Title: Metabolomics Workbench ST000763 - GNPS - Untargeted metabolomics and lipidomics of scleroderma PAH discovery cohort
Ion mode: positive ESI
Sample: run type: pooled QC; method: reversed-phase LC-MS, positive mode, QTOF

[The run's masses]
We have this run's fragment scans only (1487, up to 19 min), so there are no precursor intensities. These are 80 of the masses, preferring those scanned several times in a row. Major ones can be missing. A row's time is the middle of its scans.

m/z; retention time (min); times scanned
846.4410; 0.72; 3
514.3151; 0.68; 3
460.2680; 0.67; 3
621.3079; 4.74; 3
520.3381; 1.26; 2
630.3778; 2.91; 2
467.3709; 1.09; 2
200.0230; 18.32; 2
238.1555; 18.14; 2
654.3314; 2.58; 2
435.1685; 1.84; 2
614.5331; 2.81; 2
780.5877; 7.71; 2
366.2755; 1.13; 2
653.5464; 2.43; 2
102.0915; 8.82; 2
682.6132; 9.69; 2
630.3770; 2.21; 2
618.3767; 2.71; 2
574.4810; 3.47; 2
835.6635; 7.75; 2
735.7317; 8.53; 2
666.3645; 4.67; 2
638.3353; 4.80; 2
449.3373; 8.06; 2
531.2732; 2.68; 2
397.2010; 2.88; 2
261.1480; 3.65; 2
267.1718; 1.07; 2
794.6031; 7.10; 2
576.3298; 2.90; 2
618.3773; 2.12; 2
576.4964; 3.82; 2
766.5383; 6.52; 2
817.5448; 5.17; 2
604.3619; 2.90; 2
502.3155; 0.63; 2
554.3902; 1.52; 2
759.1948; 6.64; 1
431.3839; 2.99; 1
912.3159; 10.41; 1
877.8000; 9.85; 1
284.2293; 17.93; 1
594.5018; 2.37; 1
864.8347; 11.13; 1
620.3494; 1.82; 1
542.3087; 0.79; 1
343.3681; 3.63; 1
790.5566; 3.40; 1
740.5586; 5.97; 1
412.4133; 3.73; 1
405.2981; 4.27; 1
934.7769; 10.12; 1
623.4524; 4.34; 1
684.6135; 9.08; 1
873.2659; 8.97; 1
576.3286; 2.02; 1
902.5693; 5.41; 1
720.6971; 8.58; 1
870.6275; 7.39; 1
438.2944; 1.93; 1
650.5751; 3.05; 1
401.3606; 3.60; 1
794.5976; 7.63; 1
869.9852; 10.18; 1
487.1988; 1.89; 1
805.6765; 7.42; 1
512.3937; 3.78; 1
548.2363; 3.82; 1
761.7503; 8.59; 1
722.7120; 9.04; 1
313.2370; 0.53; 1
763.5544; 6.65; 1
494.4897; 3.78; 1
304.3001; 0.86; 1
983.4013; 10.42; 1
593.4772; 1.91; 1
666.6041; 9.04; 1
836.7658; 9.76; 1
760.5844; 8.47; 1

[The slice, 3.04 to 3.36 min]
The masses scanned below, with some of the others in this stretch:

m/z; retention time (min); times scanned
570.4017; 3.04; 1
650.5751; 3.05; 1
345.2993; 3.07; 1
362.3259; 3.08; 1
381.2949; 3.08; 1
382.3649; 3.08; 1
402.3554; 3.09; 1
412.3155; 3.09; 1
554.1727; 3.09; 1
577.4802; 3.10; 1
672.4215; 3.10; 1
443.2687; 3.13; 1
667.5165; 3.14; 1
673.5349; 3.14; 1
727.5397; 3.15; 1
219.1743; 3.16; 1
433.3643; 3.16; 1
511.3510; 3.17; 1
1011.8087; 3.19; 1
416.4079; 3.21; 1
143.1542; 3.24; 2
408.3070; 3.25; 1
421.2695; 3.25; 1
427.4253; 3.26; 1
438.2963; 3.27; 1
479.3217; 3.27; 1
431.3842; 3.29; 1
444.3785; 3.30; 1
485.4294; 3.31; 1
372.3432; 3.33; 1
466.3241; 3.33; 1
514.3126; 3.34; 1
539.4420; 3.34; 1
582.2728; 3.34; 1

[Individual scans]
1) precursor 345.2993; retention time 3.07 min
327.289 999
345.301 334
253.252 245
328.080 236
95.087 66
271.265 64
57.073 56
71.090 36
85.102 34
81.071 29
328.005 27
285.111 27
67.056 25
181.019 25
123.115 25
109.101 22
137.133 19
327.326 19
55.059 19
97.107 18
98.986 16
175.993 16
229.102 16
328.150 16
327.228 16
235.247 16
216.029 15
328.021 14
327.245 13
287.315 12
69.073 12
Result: Ion C20H41O4+, likely [M+H]+ of C20H40O4; structure open. A better scan would help confirm this.
Peak assignments:
- 253.252 C17H33O+ (C3H8O3 lost)
- 327.289 C20H39O3+ (H2O lost)
- 345.301 precursor

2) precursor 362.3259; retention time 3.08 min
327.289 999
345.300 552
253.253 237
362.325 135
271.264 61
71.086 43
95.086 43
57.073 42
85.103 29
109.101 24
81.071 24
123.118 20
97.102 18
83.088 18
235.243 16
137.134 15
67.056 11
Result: Comes out with scan 1, and together they fit one molecule, C20H40O4, as [M+H]+ there and [M+NH4]+ here. Probably MG 17:0, C20H40O4, as [M+NH4]+.
Peak assignments:
- 71.086 C5H11+
- 95.086 C7H11+
- 253.253 C17H33O+
- 271.264 C17H35O2+ (C3H9NO2 lost)
- 327.289 C20H39O3+ (H2O + NH3 lost)
- 345.300 C20H41O4+ (NH3 lost)
- 362.325 precursor

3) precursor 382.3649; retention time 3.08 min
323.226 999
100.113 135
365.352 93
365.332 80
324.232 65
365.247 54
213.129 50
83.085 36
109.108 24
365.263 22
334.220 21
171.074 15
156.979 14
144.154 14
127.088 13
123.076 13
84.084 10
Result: Tentative composition C24H48NO2+.

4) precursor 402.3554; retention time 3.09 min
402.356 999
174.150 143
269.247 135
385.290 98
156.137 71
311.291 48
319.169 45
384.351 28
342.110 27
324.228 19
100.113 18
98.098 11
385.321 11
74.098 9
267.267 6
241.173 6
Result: Tentative composition C23H48NO4+. A better scan would help confirm this.

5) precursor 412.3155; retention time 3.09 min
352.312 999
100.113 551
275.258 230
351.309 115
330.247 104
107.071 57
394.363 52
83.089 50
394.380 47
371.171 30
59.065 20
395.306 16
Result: Fragments with one fitting formula: 107.071 C4H11O3+, 100.113 C6H14N+. Formula: undetermined. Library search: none.

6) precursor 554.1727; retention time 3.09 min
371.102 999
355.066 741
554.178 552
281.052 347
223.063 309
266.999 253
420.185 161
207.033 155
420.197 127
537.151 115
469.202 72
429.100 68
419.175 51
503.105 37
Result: Reads as siloxane background ion.

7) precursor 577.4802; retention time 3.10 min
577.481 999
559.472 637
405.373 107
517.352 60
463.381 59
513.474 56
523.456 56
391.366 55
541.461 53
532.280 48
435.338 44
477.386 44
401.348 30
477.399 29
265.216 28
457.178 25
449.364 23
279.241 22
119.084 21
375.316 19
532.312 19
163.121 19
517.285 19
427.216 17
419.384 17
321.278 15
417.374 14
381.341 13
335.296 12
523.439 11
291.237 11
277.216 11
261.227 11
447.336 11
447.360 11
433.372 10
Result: Ion C36H65O5+, likely [M+H]+ of C36H64O5; structure open. A better scan would help confirm this.
Peak assignments:
- 265.216 C17H29O2+
- 405.373 C27H49O2+
- 463.381 C29H51O4+
- 541.461 C36H61O3+ (2 H2O lost)
- 559.472 C36H63O4+ (H2O lost)
- 577.481 precursor

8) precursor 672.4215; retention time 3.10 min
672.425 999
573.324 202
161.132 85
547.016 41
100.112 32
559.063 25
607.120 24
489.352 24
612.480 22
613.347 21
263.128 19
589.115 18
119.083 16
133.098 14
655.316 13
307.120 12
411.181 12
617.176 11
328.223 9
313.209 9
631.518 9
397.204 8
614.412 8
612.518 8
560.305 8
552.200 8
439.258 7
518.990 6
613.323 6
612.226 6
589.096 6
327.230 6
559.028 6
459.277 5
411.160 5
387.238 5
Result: Losses from the precursor: C3H9N to 613.347. Fragments with one fitting formula: 161.132 C12H17+, 100.112 C6H14N+. Formula: undetermined. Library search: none.

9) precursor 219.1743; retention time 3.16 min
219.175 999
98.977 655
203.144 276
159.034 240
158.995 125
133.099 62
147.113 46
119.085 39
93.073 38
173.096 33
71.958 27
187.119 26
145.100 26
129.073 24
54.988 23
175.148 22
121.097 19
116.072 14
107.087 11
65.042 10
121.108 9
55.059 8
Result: Ion formula C15H23O+; adduct and structure open. A better scan would help confirm this.

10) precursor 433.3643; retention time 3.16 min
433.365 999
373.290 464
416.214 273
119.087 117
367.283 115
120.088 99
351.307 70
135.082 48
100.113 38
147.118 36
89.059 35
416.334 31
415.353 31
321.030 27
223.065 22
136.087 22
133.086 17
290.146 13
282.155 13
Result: Fragments with one fitting formula: 147.118 C11H15+, 119.087 C9H11+, 89.059 C4H9O2+. Formula: undetermined. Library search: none.

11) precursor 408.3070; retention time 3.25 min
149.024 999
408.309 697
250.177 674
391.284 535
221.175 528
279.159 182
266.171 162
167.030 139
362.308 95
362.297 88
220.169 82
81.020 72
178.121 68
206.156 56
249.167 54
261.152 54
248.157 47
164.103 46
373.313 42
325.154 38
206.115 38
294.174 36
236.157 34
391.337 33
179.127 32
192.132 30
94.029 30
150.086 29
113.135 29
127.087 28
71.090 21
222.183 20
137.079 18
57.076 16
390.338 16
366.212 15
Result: Ion C24H42NO4+, likely [M+NH4]+ of C24H38O4; structure open. Class: Benzene and substituted derivatives.
Peak assignments:
- 149.024 C8H5O3+
- 220.169 C14H22NO+
- 221.175 C11H25O4+
- 279.159 C16H23O4+
- 391.284 C24H39O4+ (NH3 lost)
- 408.309 precursor

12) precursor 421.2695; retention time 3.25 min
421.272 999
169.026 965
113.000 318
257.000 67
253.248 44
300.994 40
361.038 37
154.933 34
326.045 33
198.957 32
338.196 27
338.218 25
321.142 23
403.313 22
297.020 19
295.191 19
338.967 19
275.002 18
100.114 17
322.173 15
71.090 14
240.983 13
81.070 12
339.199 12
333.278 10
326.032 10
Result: Formula candidates: C21H42O6P+, score 0.09. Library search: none.

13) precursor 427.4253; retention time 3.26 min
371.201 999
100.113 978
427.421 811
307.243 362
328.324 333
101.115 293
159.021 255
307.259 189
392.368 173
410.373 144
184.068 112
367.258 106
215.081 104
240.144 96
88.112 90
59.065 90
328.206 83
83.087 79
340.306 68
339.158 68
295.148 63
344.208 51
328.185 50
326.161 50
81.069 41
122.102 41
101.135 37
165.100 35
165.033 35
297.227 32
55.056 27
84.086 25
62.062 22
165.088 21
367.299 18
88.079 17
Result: Fragments with one fitting formula: 100.113 C6H14N+, 88.112 C5H14N+. Formula: undetermined. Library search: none.

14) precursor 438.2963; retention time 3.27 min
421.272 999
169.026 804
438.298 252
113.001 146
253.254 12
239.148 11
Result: Losses from the precursor: NH3 to 421.272. Formula candidates: C21H45NO6P+, score 0.69; C26H41NNaO3+, score 0.21. Assuming C21H45NO6P+: peaks explained: 421.272 C21H42O6P+, 169.026 C4H10O5P+, 113.001 CH6O4P+. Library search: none.

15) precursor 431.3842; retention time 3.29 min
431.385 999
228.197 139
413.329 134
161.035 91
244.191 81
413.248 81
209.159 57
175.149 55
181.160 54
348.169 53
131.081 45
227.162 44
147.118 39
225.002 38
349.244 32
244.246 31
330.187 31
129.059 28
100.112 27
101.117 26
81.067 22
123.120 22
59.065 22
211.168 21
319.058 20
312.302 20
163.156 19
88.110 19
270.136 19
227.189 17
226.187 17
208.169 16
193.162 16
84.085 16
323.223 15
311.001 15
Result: Fragments with one fitting formula: 163.156 C6H19N4O+, 147.118 C11H15+, 131.081 C5H11N2O2+, 100.112 C6H14N+. Formula: undetermined. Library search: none.

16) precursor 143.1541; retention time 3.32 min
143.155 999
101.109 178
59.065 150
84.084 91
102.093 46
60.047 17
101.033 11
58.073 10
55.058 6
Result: Tentative composition C8H19N2+. A better scan would help confirm this.

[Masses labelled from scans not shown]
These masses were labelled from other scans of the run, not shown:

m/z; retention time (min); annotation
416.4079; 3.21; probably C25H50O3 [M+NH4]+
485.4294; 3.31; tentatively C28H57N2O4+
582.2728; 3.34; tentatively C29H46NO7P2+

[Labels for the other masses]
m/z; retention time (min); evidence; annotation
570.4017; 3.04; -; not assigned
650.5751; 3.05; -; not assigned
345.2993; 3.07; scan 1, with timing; probably [M+H]+ of the molecule that gives 362.3259 (likely MG 17:0)
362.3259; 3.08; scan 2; likely MG 17:0, C20H40O4 [M+NH4]+
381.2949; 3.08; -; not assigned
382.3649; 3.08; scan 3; tentatively C24H48NO2+
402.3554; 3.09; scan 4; tentatively C23H48NO4+
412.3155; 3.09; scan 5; not assigned
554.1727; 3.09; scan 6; probably a siloxane background ion
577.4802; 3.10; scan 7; probably C36H64O5 [M+H]+
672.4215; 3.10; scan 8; not assigned
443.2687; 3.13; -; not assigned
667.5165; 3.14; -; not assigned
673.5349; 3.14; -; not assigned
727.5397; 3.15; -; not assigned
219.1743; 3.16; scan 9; probably C15H23O+
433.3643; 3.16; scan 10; not assigned
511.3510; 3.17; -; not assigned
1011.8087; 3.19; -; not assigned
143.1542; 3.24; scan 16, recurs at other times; tentatively C8H19N2+ (perhaps background, or a peak's tail)
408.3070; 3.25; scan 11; probably C24H38O4 [M+NH4]+
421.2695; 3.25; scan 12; not assigned
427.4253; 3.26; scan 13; not assigned
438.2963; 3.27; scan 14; not assigned
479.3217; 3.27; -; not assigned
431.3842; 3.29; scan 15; not assigned
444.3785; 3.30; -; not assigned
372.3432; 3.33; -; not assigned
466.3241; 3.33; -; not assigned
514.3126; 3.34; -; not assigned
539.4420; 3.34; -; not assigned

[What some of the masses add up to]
- At 3.08 min, 2 masses probably come from one molecule, likely MG 17:0 (C20H40O4): 362.3259 [M+NH4]+ and 345.2993 [M+H]+.